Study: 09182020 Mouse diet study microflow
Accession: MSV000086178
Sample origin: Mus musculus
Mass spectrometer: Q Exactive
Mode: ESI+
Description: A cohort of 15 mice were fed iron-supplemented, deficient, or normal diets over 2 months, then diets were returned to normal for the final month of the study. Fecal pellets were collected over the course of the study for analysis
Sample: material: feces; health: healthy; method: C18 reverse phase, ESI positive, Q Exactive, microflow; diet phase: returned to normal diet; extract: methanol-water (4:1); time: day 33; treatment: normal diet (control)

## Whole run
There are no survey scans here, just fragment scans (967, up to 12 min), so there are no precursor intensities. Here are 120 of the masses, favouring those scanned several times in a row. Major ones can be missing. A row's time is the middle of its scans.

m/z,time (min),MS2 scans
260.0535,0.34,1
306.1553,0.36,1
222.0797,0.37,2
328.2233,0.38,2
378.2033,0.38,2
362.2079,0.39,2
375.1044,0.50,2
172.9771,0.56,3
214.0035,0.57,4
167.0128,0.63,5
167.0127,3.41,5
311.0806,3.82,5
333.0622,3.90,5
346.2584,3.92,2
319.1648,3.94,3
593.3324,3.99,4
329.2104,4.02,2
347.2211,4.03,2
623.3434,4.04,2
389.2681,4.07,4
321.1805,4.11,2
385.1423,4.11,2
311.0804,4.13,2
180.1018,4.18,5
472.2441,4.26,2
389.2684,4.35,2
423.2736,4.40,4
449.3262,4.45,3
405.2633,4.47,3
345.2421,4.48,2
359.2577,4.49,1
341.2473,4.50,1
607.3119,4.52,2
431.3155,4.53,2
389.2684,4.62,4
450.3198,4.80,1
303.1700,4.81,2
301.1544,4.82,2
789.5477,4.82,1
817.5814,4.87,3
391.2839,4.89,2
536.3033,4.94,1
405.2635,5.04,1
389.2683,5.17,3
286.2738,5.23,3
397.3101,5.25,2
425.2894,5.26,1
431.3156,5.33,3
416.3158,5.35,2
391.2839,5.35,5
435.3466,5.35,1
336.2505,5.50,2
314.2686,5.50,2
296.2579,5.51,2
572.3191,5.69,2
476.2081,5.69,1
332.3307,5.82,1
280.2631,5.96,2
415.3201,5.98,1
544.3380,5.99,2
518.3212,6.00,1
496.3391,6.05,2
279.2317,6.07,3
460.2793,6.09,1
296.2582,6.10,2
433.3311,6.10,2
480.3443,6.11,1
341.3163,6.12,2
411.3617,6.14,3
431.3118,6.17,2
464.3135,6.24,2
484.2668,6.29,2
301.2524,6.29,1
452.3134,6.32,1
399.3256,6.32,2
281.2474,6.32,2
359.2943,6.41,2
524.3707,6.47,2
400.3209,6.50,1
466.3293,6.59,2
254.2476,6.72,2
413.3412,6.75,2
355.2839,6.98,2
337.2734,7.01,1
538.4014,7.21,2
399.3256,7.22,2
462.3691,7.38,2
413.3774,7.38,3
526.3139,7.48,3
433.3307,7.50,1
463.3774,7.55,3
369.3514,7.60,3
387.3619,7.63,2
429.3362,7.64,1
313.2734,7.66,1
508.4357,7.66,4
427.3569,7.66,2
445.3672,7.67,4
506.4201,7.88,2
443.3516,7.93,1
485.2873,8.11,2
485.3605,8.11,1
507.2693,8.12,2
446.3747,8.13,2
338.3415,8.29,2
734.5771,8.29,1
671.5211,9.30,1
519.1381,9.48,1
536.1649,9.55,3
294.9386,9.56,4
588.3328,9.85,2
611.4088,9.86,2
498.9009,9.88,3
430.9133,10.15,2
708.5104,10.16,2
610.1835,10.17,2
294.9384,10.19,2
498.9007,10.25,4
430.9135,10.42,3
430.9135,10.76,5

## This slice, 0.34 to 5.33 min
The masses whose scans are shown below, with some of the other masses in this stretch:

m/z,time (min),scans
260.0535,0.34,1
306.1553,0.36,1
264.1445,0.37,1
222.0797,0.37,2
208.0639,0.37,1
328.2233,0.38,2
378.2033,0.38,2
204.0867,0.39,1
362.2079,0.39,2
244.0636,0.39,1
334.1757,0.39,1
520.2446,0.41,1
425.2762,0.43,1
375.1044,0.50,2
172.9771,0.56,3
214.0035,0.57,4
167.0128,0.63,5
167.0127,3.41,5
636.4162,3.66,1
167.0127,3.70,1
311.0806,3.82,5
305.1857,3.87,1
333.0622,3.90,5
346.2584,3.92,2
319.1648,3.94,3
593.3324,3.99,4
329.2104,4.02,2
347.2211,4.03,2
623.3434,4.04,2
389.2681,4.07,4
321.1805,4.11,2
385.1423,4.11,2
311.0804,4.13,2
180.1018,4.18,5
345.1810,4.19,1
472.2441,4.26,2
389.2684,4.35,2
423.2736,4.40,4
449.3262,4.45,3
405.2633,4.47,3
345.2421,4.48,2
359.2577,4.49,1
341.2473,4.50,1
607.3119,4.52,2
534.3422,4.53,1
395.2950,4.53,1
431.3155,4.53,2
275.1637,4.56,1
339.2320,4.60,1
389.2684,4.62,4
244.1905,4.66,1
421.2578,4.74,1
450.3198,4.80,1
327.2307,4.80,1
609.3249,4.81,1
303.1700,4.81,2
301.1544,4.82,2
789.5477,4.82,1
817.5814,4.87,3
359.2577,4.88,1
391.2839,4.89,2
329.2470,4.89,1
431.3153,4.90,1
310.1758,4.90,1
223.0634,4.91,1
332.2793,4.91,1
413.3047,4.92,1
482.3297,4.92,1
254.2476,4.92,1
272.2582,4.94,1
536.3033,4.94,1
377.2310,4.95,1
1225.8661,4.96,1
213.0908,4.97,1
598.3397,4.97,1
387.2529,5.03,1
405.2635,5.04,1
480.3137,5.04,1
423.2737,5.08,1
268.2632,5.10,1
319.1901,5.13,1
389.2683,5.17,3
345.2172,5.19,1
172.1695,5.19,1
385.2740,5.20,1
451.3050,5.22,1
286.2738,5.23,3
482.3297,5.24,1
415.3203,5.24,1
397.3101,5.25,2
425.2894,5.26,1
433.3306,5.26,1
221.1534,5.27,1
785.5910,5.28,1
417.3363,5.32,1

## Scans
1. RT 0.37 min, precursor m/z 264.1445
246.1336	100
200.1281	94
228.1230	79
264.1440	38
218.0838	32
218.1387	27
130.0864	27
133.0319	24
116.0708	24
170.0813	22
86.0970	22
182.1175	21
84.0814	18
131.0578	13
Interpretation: Ion C11H22NO6+, likely [M+H]+ of C11H21NO6; structure open.
Peak formulas, by exact mass:
  264.1440 = C11H22NO6+ (precursor)
  246.1336 = C11H20NO5+ loss of H2O
  228.1230 = C11H18NO4+ loss of 2 H2O
  218.1387 = C10H20NO4+ loss of CH2O2
  200.1281 = C10H18NO3+ loss of CH2O2 + H2O
  182.1175 = C10H16NO2+
  170.0813 = C8H12NO3+
  130.0864 = C6H12NO2+ loss of C5H10O4
  116.0708 = C5H10NO2+ loss of C6H12O4
  86.0970 = C5H12N+ loss of C6H10O6
  84.0814 = C5H10N+ loss of C6H12O6
Candidates for C11H21NO6 [M+H]+, with the chance of each:
  CC(C)CC(NCC(=O)C(O)C(O)CO)C(=O)O (0.18)
  not listed (0.82)

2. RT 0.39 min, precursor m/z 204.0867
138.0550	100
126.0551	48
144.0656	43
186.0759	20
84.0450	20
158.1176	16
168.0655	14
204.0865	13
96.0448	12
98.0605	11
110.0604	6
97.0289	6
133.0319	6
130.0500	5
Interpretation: Ion formula C8H14NO5+; adduct and structure open.
Peak formulas, by exact mass:
  204.0865 = C8H14NO5+ (precursor)
  186.0759 = C8H12NO4+ loss of H2O
  168.0655 = C8H10NO3+ loss of 2 H2O
  144.0656 = C6H10NO3+ loss of C2H4O2
  138.0550 = C7H8NO2+
  130.0500 = C5H8NO3+ loss of C3H6O2
  126.0551 = C6H8NO2+ loss of C2H6O3
  110.0604 = C6H8NO+ loss of C2H6O4
  98.0605 = C5H8NO+ loss of C3H6O4
  97.0289 = C5H5O2+ loss of C3H9NO3
  96.0448 = C5H6NO+ loss of C3H8O4
  84.0450 = C4H6NO+ loss of C4H8O4

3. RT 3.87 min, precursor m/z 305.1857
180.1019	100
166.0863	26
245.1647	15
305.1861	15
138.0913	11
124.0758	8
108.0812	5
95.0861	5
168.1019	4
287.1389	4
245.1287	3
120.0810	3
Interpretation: Ion formula C17H25N2O3+; adduct and structure open.
Peak formulas, by exact mass:
  305.1861 = C17H25N2O3+ (precursor)
  245.1647 = C15H21N2O+ loss of C2H4O2
  180.1019 = C10H14NO2+ loss of C7H11NO
  166.0863 = C9H12NO2+ loss of C8H13NO
  138.0913 = C8H12NO+ loss of C9H13NO2
  124.0758 = C7H10NO+ loss of C10H15NO2
  108.0812 = C7H10N+ loss of C10H15NO3
  95.0861 = C7H11+

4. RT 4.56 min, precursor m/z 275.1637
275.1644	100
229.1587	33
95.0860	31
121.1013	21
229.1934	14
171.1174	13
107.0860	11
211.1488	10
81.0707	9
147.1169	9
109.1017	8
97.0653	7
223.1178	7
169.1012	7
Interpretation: Ion formula C17H23O3+; adduct and structure open.
Peak formulas, by exact mass:
  275.1644 = C17H23O3+ (precursor)
  229.1587 = C16H21O+ loss of CH2O2
  211.1488 = C16H19+ loss of CH2O2 + H2O
  171.1174 = C13H15+ loss of C4H8O3
  169.1012 = C13H13+ loss of C4H10O3
  147.1169 = C11H15+ loss of C6H8O3
  121.1013 = C9H13+ loss of C8H10O3
  109.1017 = C8H13+ loss of C9H10O3
  107.0860 = C8H11+ loss of C9H12O3
  97.0653 = C6H9O+ loss of C11H14O2
  95.0860 = C7H11+ loss of C10H12O3
  81.0707 = C6H9+ loss of C11H14O3

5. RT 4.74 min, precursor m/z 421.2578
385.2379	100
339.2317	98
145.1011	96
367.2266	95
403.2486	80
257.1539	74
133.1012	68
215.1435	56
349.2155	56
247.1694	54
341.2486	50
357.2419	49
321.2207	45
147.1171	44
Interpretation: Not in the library, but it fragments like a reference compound (CC(CCC(=O)O)C1CCC2C3C(=O)C(O)C4CC(O)CCC4(C)C3CCC12C) offset by +13.9793 = +O -H2. That gives C24H36O6 ([M+H]+). The link is tentative.
Peak formulas, by exact mass:
  403.2486 = C24H35O5+ loss of H2O
  385.2379 = C24H33O4+ loss of 2 H2O
  367.2266 = C24H31O3+ loss of 3 H2O
  357.2419 = C23H33O3+ loss of CH2O2 + H2O
  339.2317 = C23H31O2+
  321.2207 = C23H29O+
  215.1435 = C15H19O+
  147.1171 = C11H15+
  145.1011 = C11H13+
  133.1012 = C10H13+

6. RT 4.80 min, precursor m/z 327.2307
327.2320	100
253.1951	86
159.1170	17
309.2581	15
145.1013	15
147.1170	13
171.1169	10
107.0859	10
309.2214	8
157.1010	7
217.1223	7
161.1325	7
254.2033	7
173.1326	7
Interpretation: Ion formula C22H31O2+; adduct and structure open.
Peak formulas, by exact mass:
  327.2320 = C22H31O2+ (precursor)
  309.2214 = C22H29O+ loss of H2O
  253.1951 = C19H25+ loss of C3H6O2
  217.1223 = C14H17O2+ loss of C8H14
  173.1326 = C13H17+ loss of C9H14O2
  171.1169 = C13H15+ loss of C9H16O2
  161.1325 = C12H17+ loss of C10H14O2
  159.1170 = C12H15+ loss of C10H16O2
  157.1010 = C12H13+ loss of C10H18O2
  147.1170 = C11H15+ loss of C11H16O2
  145.1013 = C11H13+ loss of C11H18O2
  107.0859 = C8H11+

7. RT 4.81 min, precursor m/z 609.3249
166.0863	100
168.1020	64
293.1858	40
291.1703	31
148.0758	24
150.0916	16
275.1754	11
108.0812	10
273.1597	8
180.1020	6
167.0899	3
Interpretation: Ion formula C33H45N4O7+; adduct and structure open.
Peak formulas, by exact mass:
  293.1858 = C16H25N2O3+
  291.1703 = C16H23N2O3+
  275.1754 = C16H23N2O2+
  273.1597 = C16H21N2O2+
  180.1020 = C10H14NO2+
  168.1020 = C9H14NO2+
  166.0863 = C9H12NO2+
  150.0916 = C9H12NO+
  148.0758 = C9H10NO+
  108.0812 = C7H10N+

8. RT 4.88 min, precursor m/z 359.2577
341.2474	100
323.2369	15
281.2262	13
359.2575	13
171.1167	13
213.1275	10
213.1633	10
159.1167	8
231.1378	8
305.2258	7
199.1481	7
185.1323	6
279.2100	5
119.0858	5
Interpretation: Level 2: C23H38O5 | [M+H-2H2O]+ | CC(CC(=O)O)C1CCC2C3C(O)CC4CC(O)CCC4(C)C3CC(O)C12C.
Peak formulas, by exact mass:
  359.2575 = C23H35O3+ (precursor)
  341.2474 = C23H33O2+ loss of H2O
  323.2369 = C23H31O+ loss of 2 H2O
  305.2258 = C23H29+ loss of 3 H2O
  281.2262 = C21H29+ loss of C2H6O3
  231.1378 = C15H19O2+ loss of C8H16O
  213.1633 = C16H21+ loss of C7H14O3
  213.1275 = C15H17O+ loss of C8H18O2
  199.1481 = C15H19+ loss of C8H16O3
  185.1323 = C14H17+ loss of C9H18O3
  171.1167 = C13H15+ loss of C10H20O3
  159.1167 = C12H15+
  119.0858 = C9H11+

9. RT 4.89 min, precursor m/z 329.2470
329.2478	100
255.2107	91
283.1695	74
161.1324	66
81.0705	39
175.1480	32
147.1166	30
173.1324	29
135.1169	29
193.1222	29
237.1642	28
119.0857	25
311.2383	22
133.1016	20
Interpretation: Ion formula C22H33O2+; adduct and structure open. Likely class: Steroids and steroid derivatives.
Peak formulas, by exact mass:
  329.2478 = C22H33O2+ (precursor)
  311.2383 = C22H31O+ loss of H2O
  255.2107 = C19H27+ loss of C3H6O2
  193.1222 = C12H17O2+ loss of C10H16
  175.1480 = C13H19+ loss of C9H14O2
  173.1324 = C13H17+ loss of C9H16O2
  161.1324 = C12H17+ loss of C10H16O2
  147.1166 = C11H15+ loss of C11H18O2
  135.1169 = C10H15+ loss of C12H18O2
  133.1016 = C10H13+ loss of C12H20O2
  119.0857 = C9H11+
  81.0705 = C6H9+

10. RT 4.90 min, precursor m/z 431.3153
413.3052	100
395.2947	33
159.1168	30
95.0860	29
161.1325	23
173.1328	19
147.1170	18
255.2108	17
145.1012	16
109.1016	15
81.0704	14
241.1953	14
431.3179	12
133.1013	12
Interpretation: Ion formula C27H43O4+; adduct and structure open.
Peak formulas, by exact mass:
  431.3179 = C27H43O4+ (precursor)
  413.3052 = C27H41O3+ loss of H2O
  395.2947 = C27H39O2+ loss of 2 H2O
  255.2108 = C19H27+ loss of C8H16O4
  241.1953 = C18H25+ loss of C9H18O4
  173.1328 = C13H17+
  161.1325 = C12H17+
  159.1168 = C12H15+
  147.1170 = C11H15+
  145.1012 = C11H13+
  133.1013 = C10H13+
  109.1016 = C8H13+
  95.0860 = C7H11+
  81.0704 = C6H9+

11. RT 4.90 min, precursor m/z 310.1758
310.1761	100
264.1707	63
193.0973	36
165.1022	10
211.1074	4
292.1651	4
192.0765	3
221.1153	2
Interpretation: Ion C15H24N3O4+, likely [M+H]+ of C15H23N3O4; structure open.
Peak formulas, by exact mass:
  310.1761 = C15H24N3O4+ (precursor)
  292.1651 = C15H22N3O3+ loss of H2O
  264.1707 = C14H22N3O2+ loss of CH2O2
  211.1074 = C10H15N2O3+ loss of C5H9NO
  193.0973 = C10H13N2O2+ loss of C5H11NO2
  192.0765 = C9H10N3O2+ loss of C6H14O2
  165.1022 = C9H13N2O+ loss of C6H11NO3

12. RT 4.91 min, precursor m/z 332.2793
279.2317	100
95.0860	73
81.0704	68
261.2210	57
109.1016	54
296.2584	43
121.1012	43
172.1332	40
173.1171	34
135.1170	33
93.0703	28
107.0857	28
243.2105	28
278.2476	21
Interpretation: Ion formula C18H38NO4+; adduct and structure open.
Peak formulas, by exact mass:
  296.2584 = C18H34NO2+ loss of 2 H2O
  279.2317 = C18H31O2+ loss of 2 H2O + NH3
  278.2476 = C18H32NO+ loss of 3 H2O
  261.2210 = C18H29O+
  243.2105 = C18H27+
  173.1171 = C9H17O3+ loss of C9H21NO
  172.1332 = C9H18NO2+ loss of C9H20O2
  135.1170 = C10H15+
  121.1012 = C9H13+
  109.1016 = C8H13+
  107.0857 = C8H11+
  95.0860 = C7H11+
  93.0703 = C7H9+
  81.0704 = C6H9+

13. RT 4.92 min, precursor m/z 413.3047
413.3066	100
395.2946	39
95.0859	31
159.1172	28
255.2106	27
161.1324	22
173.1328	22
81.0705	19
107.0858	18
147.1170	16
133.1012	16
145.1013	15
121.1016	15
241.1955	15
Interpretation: Ion formula C27H41O3+; adduct and structure open.
Peak formulas, by exact mass:
  413.3066 = C27H41O3+ (precursor)
  395.2946 = C27H39O2+ loss of H2O
  255.2106 = C19H27+ loss of C8H14O3
  241.1955 = C18H25+ loss of C9H16O3
  173.1328 = C13H17+
  161.1324 = C12H17+
  159.1172 = C12H15+
  147.1170 = C11H15+
  145.1013 = C11H13+
  133.1012 = C10H13+
  121.1016 = C9H13+
  107.0858 = C8H11+
  95.0859 = C7H11+
  81.0705 = C6H9+

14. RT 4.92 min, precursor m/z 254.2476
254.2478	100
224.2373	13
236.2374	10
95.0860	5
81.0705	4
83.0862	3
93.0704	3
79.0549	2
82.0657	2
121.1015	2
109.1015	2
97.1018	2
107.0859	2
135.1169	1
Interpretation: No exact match. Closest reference: SPB 17:1;O2 ([M+H-H2O]+ 268.2635), shifted by -14.0157 (-CH2). Ion formula C16H32NO+. Treat the relationship as a lead only.
Peak formulas, by exact mass:
  254.2478 = C16H32NO+ (precursor)
  236.2374 = C16H30N+ loss of H2O
  224.2373 = C15H30N+ loss of CH2O
  135.1169 = C10H15+
  121.1015 = C9H13+
  109.1015 = C8H13+ loss of C8H19NO
  107.0859 = C8H11+
  97.1018 = C7H13+ loss of C9H19NO
  95.0860 = C7H11+ loss of C9H21NO
  93.0704 = C7H9+
  83.0862 = C6H11+ loss of C10H21NO
  81.0705 = C6H9+ loss of C10H23NO
  79.0549 = C6H7+

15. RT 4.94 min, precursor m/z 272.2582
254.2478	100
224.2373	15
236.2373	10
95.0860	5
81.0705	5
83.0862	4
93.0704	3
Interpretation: Ion C16H34NO2+, likely [M+H]+ of C16H33NO2; structure open.
Peak formulas, by exact mass:
  254.2478 = C16H32NO+ loss of H2O
  236.2373 = C16H30N+ loss of 2 H2O
  224.2373 = C15H30N+ loss of CH4O2
  95.0860 = C7H11+
  81.0705 = C6H9+

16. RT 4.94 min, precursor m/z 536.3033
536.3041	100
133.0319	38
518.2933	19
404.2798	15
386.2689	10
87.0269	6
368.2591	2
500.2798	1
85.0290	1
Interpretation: The ion is best explained as C29H46NO6S+.
Peak formulas, by exact mass:
  536.3041 = C29H46NO6S+ (precursor)
  518.2933 = C29H44NO5S+ loss of H2O
  404.2798 = C24H38NO4+ loss of C5H8O2S
  386.2689 = C24H36NO3+ loss of C5H10O3S
  368.2591 = C24H34NO2+ loss of C5H12O4S
  133.0319 = C5H9O2S+
  87.0269 = C4H7S+

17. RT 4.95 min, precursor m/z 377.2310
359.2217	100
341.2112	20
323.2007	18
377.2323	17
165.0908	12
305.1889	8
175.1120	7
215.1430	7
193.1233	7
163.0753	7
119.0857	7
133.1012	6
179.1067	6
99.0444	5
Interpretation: Tentative composition C22H33O5+.
Peak formulas, by exact mass:
  377.2323 = C22H33O5+ (precursor)
  359.2217 = C22H31O4+ loss of H2O
  341.2112 = C22H29O3+ loss of 2 H2O
  323.2007 = C22H27O2+ loss of 3 H2O
  215.1430 = C15H19O+ loss of C7H14O4
  193.1233 = C12H17O2+ loss of C10H16O3
  179.1067 = C11H15O2+ loss of C11H18O3
  175.1120 = C12H15O+
  165.0908 = C10H13O2+
  163.0753 = C10H11O2+
  133.1012 = C10H13+
  119.0857 = C9H11+
  99.0444 = C5H7O2+

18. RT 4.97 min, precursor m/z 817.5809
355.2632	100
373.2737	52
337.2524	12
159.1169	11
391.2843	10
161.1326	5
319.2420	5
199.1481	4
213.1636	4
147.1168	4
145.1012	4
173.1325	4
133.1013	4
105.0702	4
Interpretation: Ion formula C48H81O10+; adduct and structure open.
Peak formulas, by exact mass:
  391.2843 = C24H39O4+
  373.2737 = C24H37O3+
  355.2632 = C24H35O2+
  337.2524 = C24H33O+
  319.2420 = C24H31+
  213.1636 = C16H21+
  199.1481 = C15H19+
  161.1326 = C12H17+
  159.1169 = C12H15+
  147.1168 = C11H15+

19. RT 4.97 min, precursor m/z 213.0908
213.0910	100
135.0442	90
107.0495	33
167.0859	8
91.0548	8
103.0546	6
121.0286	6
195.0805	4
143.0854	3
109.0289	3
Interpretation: Ion formula C14H13O2+; adduct and structure open.
Peak formulas, by exact mass:
  213.0910 = C14H13O2+ (precursor)
  167.0859 = C13H11+ loss of CH2O2
  135.0442 = C8H7O2+ loss of C6H6
  121.0286 = C7H5O2+ loss of C7H8
  107.0495 = C7H7O+ loss of C7H6O
  103.0546 = C8H7+ loss of C6H6O2
  91.0548 = C7H7+ loss of C7H6O2

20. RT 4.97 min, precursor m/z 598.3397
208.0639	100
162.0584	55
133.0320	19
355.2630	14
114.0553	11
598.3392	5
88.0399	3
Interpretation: Level 3: related to the [M+H]+ ion of Met-bMCA, CSCCC(NC(=O)CCC(C)C1CCC2C3C(O)C(O)C4CC(O)CCC4(C)C3CCC12C)C(=O)O, with +C2H2O2 (+58.0055 Da). Formula C31H51NO8S, [M+H]+. The link is tentative.
Peak formulas, by exact mass:
  598.3392 = C31H52NO8S+ (precursor)
  355.2630 = C24H35O2+
  208.0639 = C7H14NO4S+
  162.0584 = C6H12NO2S+
  133.0320 = C5H9O2S+

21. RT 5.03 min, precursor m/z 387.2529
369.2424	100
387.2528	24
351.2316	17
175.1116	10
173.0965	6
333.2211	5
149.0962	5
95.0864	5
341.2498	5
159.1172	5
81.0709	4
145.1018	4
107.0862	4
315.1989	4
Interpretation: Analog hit: 12-Ketolithocholic acid | CC(CCC(=O)O)C1CCC2C3CCC4CC(O)CCC4(C)C3CC(=O)C12C | [M+H-H2O]+ | delta +13.9793 | +O -H2. That gives C24H35O4+. The formula is firmer than the structure.
Peak formulas, by exact mass:
  387.2528 = C24H35O4+ (precursor)
  369.2424 = C24H33O3+ loss of H2O
  351.2316 = C24H31O2+ loss of 2 H2O
  333.2211 = C24H29O+ loss of 3 H2O
  175.1116 = C12H15O+
  173.0965 = C12H13O+
  159.1172 = C12H15+
  145.1018 = C11H13+
  107.0862 = C8H11+
  95.0864 = C7H11+
  81.0709 = C6H9+

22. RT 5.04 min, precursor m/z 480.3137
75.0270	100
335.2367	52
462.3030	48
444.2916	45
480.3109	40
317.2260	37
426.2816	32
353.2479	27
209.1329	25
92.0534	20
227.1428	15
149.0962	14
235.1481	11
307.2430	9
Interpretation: Ion C27H46NO4S+, likely [M+H]+ of C27H45NO4S; structure open.
Peak formulas, by exact mass:
  480.3109 = C27H46NO4S+ (precursor)
  462.3030 = C27H44NO3S+ loss of H2O
  426.2816 = C24H42O4S+•
  353.2479 = C24H33O2+
  335.2367 = C24H31O+
  317.2260 = C24H29+
  235.1481 = C18H19+
  227.1428 = C16H19O+
  209.1329 = C16H17+
  149.0962 = C10H13O+
  92.0534 = C3H10NS+
  75.0270 = C3H7S+
Candidates for C27H45NO4S [M+H]+, with the chance of each:
  CSCCNC(=O)CCC(C)C1CCC2C3C(O)CC4CC(O)CCC4(C)C3CC(=O)C12C (in silico) (0.14)
  not listed (0.86)

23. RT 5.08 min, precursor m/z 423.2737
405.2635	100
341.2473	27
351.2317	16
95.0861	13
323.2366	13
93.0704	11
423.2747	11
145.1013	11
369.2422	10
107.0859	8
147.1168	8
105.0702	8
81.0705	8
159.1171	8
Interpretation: Ion C24H39O6+, likely [M+H]+ of C24H38O6; structure open.
Peak formulas, by exact mass:
  423.2747 = C24H39O6+ (precursor)
  405.2635 = C24H37O5+ loss of H2O
  369.2422 = C24H33O3+ loss of 3 H2O
  351.2317 = C24H31O2+
  341.2473 = C23H33O2+
  323.2366 = C23H31O+
  159.1171 = C12H15+
  147.1168 = C11H15+
  145.1013 = C11H13+
  107.0859 = C8H11+
  105.0702 = C8H9+
  95.0861 = C7H11+
  93.0704 = C7H9+
  81.0705 = C6H9+

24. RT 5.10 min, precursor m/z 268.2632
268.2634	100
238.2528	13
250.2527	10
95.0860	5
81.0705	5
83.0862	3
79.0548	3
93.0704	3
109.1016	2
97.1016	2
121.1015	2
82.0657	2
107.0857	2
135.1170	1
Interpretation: Ion formula C17H34NO+; adduct and structure open.
Peak formulas, by exact mass:
  268.2634 = C17H34NO+ (precursor)
  250.2527 = C17H32N+ loss of H2O
  238.2528 = C16H32N+ loss of CH2O
  135.1170 = C10H15+
  121.1015 = C9H13+
  109.1016 = C8H13+ loss of C9H21NO
  107.0857 = C8H11+
  97.1016 = C7H13+ loss of C10H21NO
  95.0860 = C7H11+ loss of C10H23NO
  93.0704 = C7H9+
  83.0862 = C6H11+ loss of C11H23NO
  82.0657 = C5H8N+ loss of C12H26O
  81.0705 = C6H9+ loss of C11H25NO
  79.0548 = C6H7+

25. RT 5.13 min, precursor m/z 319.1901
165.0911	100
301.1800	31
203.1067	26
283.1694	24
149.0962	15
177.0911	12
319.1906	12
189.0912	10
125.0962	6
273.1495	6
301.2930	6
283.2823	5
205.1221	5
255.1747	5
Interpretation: Ion formula C19H27O4+; adduct and structure open.
Peak formulas, by exact mass:
  319.1906 = C19H27O4+ (precursor)
  301.1800 = C19H25O3+ loss of H2O
  283.1694 = C19H23O2+ loss of 2 H2O
  273.1495 = C17H21O3+ loss of C2H6O
  255.1747 = C18H23O+ loss of CH2O2 + H2O
  205.1221 = C13H17O2+ loss of C6H10O2
  203.1067 = C13H15O2+ loss of C6H12O2
  189.0912 = C12H13O2+ loss of C7H14O2
  177.0911 = C11H13O2+ loss of C8H14O2
  165.0911 = C10H13O2+ loss of C9H14O2
  149.0962 = C10H13O+ loss of C9H14O3
  125.0962 = C8H13O+ loss of C11H14O3

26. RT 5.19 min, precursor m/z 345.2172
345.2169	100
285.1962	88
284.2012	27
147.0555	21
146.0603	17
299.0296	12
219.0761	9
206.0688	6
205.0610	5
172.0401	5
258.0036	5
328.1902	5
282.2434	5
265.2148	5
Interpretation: Ion C20H29N2O3+, likely [M+H]+ of C20H28N2O3; structure open.
Peak formulas, by exact mass:
  345.2169 = C20H29N2O3+ (precursor)
  328.1902 = C20H26NO3+ loss of NH3
  285.1962 = C18H25N2O+ loss of C2H4O2
  284.2012 = C19H26NO+ loss of CH3NO2
  219.0761 = C11H11N2O3+ loss of C9H18
  205.0610 = C10H9N2O3+ loss of C10H20
  172.0401 = C10H6NO2+ loss of C10H23NO
  147.0555 = C8H7N2O+ loss of C12H22O2
  146.0603 = C9H8NO+ loss of C11H21NO2

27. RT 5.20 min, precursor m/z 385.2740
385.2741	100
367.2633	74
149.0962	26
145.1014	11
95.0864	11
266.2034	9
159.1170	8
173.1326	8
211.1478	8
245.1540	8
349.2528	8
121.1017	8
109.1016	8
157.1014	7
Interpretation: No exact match. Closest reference: cholic acid, CC(CCC(=O)O)C1CCC2C3C(O)CC4CC(O)CCC4(C)C3CC(O)C12C ([M+H-2H2O]+ 373.2737), shifted by +12.0000 (+C). That gives C25H37O3+. The scaffold is a hypothesis.
Peak formulas, by exact mass:
  385.2741 = C25H37O3+ (precursor)
  367.2633 = C25H35O2+ loss of H2O
  349.2528 = C25H33O+ loss of 2 H2O
  266.2034 = C20H26+•
  245.1540 = C16H21O2+ loss of C9H16O
  211.1478 = C16H19+ loss of C9H18O3
  173.1326 = C13H17+
  159.1170 = C12H15+
  157.1014 = C12H13+
  145.1014 = C11H13+
  121.1017 = C9H13+
  109.1016 = C8H13+
  95.0864 = C7H11+

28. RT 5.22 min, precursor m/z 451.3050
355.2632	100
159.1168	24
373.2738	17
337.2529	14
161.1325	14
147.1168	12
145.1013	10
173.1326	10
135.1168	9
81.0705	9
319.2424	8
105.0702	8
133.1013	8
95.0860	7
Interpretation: Ion formula C26H43O6+; adduct and structure open.
Peak formulas, by exact mass:
  373.2738 = C24H37O3+ loss of C2H6O3
  355.2632 = C24H35O2+
  337.2529 = C24H33O+
  319.2424 = C24H31+
  173.1326 = C13H17+
  161.1325 = C12H17+
  159.1168 = C12H15+
  147.1168 = C11H15+
  145.1013 = C11H13+
  135.1168 = C10H15+
  133.1013 = C10H13+
  105.0702 = C8H9+
  95.0860 = C7H11+
  81.0705 = C6H9+

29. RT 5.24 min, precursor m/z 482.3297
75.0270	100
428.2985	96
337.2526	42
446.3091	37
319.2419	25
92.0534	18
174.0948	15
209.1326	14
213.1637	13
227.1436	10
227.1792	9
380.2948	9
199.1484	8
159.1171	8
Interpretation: Ion C27H48NO4S+, likely [M+H]+ of C27H47NO4S; structure open.
Peak formulas, by exact mass:
  446.3091 = C27H44NO2S+ loss of 2 H2O
  428.2985 = C27H42NOS+ loss of 3 H2O
  380.2948 = C26H38NO+
  337.2526 = C24H33O+
  319.2419 = C24H31+
  227.1792 = C17H23+
  227.1436 = C16H19O+
  213.1637 = C16H21+
  209.1326 = C16H17+
  199.1484 = C15H19+
  174.0948 = C8H16NOS+
  159.1171 = C12H15+
  92.0534 = C3H10NS+
  75.0270 = C3H7S+
Candidates for C27H47NO4S [M+H]+, with the chance of each:
  CSCCNC(=O)CCC(C)C1CCC2C3C(O)CC4CC(O)CCC4(C)C3CC(O)C12C (0.45)
  CSCCNC(=O)CCC(C)C1CCC2C3C(O)C(O)C4CC(O)CCC4(C)C3CCC12C (0.14)
  CSCCNC(=O)CCC(C)C1C(O)CC2C3C(O)CC4CC(O)CCC4(C)C3CCC21C (in silico) (0.03)
  not listed (0.38)

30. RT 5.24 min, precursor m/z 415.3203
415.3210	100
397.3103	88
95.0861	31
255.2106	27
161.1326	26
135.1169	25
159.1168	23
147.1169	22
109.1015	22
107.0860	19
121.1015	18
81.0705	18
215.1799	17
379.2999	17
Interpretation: Ion formula C27H43O3+; adduct and structure open. Likely class: Steroids and steroid derivatives.
Peak formulas, by exact mass:
  415.3210 = C27H43O3+ (precursor)
  397.3103 = C27H41O2+ loss of H2O
  379.2999 = C27H39O+ loss of 2 H2O
  255.2106 = C19H27+ loss of C8H16O3
  215.1799 = C16H23+
  161.1326 = C12H17+
  159.1168 = C12H15+
  147.1169 = C11H15+
  135.1169 = C10H15+
  121.1015 = C9H13+
  109.1015 = C8H13+
  107.0860 = C8H11+
  95.0861 = C7H11+
  81.0705 = C6H9+

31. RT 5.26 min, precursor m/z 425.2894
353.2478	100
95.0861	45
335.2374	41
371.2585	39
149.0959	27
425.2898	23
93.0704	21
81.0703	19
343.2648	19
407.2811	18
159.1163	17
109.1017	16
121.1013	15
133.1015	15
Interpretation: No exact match. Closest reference: a known compound, CC(CCC(=O)O)C1CCC2C3C(=O)C(O)C4CC(O)CCC4(C)C3CCC12C ([M+H]+ 407.2792), shifted by +18.0106 (+H2O). That gives C24H41O6+. Likely change: water added: a hydrated form, or a less dehydrated ion of the same compound. Treat the relationship as a lead only.
Peak formulas, by exact mass:
  425.2898 = C24H41O6+ (precursor)
  407.2811 = C24H39O5+ loss of H2O
  371.2585 = C24H35O3+ loss of 3 H2O
  353.2478 = C24H33O2+
  335.2374 = C24H31O+
  159.1163 = C12H15+
  149.0959 = C10H13O+
  133.1015 = C10H13+
  121.1013 = C9H13+
  109.1017 = C8H13+
  95.0861 = C7H11+
  93.0704 = C7H9+
  81.0703 = C6H9+

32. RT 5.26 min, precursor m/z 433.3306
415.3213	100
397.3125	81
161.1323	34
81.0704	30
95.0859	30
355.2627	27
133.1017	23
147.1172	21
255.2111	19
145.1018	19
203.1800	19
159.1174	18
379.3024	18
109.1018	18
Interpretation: Ion formula C27H45O4+; adduct and structure open.
Peak formulas, by exact mass:
  415.3213 = C27H43O3+ loss of H2O
  355.2627 = C24H35O2+
  255.2111 = C19H27+ loss of C8H18O4
  203.1800 = C15H23+
  161.1323 = C12H17+
  159.1174 = C12H15+
  147.1172 = C11H15+
  145.1018 = C11H13+
  133.1017 = C10H13+
  109.1018 = C8H13+
  95.0859 = C7H11+
  81.0704 = C6H9+

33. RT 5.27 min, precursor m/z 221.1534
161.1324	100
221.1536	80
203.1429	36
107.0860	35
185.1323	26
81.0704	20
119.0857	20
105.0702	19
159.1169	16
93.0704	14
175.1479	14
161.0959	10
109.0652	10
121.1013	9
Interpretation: Ion formula C14H21O2+; adduct and structure open.
Peak formulas, by exact mass:
  221.1536 = C14H21O2+ (precursor)
  203.1429 = C14H19O+ loss of H2O
  185.1323 = C14H17+ loss of 2 H2O
  175.1479 = C13H19+ loss of CH2O2
  161.1324 = C12H17+ loss of C2H4O2
  161.0959 = C11H13O+ loss of C3H8O
  159.1169 = C12H15+ loss of C2H6O2
  121.1013 = C9H13+ loss of C5H8O2
  119.0857 = C9H11+ loss of C5H10O2
  109.0652 = C7H9O+ loss of C7H12O
  107.0860 = C8H11+ loss of C6H10O2
  105.0702 = C8H9+ loss of C6H12O2
  93.0704 = C7H9+ loss of C7H12O2
  81.0704 = C6H9+ loss of C8H12O2

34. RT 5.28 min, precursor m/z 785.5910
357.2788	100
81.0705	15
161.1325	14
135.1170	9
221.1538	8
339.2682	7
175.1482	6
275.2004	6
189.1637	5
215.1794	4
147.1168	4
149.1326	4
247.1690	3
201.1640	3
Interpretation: Ion formula C48H81O8+; adduct and structure open.
Peak formulas, by exact mass:
  357.2788 = C24H37O2+
  339.2682 = C24H35O+
  275.2004 = C18H27O2+
  221.1538 = C14H21O2+
  215.1794 = C16H23+
  189.1637 = C14H21+
  175.1482 = C13H19+
  161.1325 = C12H17+
  147.1168 = C11H15+
  135.1170 = C10H15+
  81.0705 = C6H9+

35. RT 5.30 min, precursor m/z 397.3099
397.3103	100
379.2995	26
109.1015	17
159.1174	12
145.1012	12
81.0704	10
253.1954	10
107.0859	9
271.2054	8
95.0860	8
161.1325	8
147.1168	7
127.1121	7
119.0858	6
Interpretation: Ion formula C27H41O2+; adduct and structure open.
Peak formulas, by exact mass:
  397.3103 = C27H41O2+ (precursor)
  379.2995 = C27H39O+ loss of H2O
  271.2054 = C19H27O+ loss of C8H14O
  253.1954 = C19H25+ loss of C8H16O2
  161.1325 = C12H17+
  159.1174 = C12H15+
  147.1168 = C11H15+
  145.1012 = C11H13+
  127.1121 = C8H15O+
  119.0858 = C9H11+
  109.1015 = C8H13+
  107.0859 = C8H11+
  95.0860 = C7H11+
  81.0704 = C6H9+

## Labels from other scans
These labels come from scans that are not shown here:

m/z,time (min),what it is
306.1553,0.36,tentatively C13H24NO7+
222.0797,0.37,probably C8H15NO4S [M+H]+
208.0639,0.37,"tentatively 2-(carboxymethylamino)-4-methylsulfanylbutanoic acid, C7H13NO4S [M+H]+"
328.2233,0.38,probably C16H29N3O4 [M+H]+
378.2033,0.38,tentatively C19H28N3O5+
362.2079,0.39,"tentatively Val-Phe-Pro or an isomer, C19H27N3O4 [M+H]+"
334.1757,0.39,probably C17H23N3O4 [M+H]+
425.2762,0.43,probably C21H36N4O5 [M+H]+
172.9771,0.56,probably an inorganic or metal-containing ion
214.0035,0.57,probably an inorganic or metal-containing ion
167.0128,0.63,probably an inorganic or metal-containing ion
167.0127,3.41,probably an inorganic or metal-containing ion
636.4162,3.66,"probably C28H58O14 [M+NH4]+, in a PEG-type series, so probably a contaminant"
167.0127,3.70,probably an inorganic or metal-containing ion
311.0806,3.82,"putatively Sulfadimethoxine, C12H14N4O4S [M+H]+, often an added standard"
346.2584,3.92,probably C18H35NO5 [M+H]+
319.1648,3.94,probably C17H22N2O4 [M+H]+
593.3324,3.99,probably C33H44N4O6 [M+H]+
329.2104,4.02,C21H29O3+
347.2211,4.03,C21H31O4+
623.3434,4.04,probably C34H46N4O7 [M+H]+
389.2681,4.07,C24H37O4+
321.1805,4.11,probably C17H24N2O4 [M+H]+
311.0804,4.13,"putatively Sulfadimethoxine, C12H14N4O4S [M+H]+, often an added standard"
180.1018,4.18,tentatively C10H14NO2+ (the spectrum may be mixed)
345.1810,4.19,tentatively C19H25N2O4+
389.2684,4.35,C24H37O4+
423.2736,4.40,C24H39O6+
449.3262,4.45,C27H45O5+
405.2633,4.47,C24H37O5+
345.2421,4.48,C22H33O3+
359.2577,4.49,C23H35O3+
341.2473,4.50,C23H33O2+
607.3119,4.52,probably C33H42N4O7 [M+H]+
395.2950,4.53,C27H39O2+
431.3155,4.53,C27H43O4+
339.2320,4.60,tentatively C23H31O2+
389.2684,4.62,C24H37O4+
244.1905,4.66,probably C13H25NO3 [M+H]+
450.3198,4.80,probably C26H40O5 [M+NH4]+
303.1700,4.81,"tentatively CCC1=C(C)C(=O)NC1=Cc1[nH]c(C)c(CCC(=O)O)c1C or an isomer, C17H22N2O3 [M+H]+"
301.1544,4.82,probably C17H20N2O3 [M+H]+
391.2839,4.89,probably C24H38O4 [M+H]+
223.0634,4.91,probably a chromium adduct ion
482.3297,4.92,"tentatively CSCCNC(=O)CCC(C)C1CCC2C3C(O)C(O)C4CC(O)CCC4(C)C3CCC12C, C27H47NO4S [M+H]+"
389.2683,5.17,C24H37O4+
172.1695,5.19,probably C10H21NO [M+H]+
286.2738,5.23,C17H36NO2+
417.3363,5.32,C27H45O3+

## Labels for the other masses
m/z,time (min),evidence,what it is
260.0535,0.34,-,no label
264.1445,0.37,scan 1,probably C11H21NO6 [M+H]+
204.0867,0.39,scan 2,C8H14NO5+
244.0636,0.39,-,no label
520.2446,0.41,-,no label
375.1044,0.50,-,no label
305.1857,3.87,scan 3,C17H25N2O3+
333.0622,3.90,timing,"probably [M+Na]+ of the molecule that gives 311.0806 (putatively Sulfadimethoxine), often an added standard"
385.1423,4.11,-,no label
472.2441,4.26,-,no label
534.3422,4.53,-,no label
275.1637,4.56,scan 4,C17H23O3+
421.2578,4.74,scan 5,probably C24H36O6 [M+H]+
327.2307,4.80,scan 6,C22H31O2+
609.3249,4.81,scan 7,C33H45N4O7+
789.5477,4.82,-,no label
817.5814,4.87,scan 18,C48H81O10+
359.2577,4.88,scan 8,"putatively CC(CC(=O)O)C1CCC2C3C(O)CC4CC(O)CCC4(C)C3CC(O)C12C, C23H38O5 [M+H-2H2O]+"
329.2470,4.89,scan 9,C22H33O2+
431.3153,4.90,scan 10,C27H43O4+
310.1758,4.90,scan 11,probably C15H23N3O4 [M+H]+
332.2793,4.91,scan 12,C18H38NO4+
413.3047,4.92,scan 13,C27H41O3+
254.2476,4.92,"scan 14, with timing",probably [M+H-H2O]+ of the molecule that gives 272.2582 (C16H33NO2)
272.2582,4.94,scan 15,probably C16H33NO2 [M+H]+
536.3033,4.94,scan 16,C29H46NO6S+
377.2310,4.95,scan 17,tentatively C22H33O5+
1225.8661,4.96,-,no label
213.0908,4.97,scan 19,C14H13O2+
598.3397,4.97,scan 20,probably C31H51NO8S [M+H]+
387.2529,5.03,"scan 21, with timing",probably [M+H-2H2O]+ of the molecule that gives 423.2737 (C24H38O6)
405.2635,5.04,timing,probably [M+H-H2O]+ of the molecule that gives 423.2737 (C24H38O6)
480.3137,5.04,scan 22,probably C27H45NO4S [M+H]+
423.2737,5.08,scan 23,probably C24H38O6 [M+H]+
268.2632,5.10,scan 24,C17H34NO+
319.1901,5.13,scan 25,C19H27O4+
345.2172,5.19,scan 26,probably C20H28N2O3 [M+H]+
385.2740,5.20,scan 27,C25H37O3+
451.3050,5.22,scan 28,C26H43O6+
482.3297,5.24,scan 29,probably C27H47NO4S [M+H]+
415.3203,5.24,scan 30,C27H43O3+
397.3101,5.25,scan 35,C27H41O2+
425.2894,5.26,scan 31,C24H41O6+
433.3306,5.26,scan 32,C27H45O4+
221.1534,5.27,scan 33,C14H21O2+
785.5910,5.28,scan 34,C48H81O8+

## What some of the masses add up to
- At 3.82 min, 2 masses probably come from one molecule, putatively Sulfadimethoxine (C12H14N4O4S), often an added standard: 311.0806 [M+H]+ and 333.0622 [M+Na]+.
- At 4.94 min, 2 masses probably come from one molecule, C16H33NO2: 272.2582 [M+H]+ and 254.2476 [M+H-H2O]+.
- At 5.08 min, 3 masses probably come from one molecule, C24H38O6: 423.2737 [M+H]+, 405.2635 [M+H-H2O]+ and 387.2529 [M+H-2H2O]+.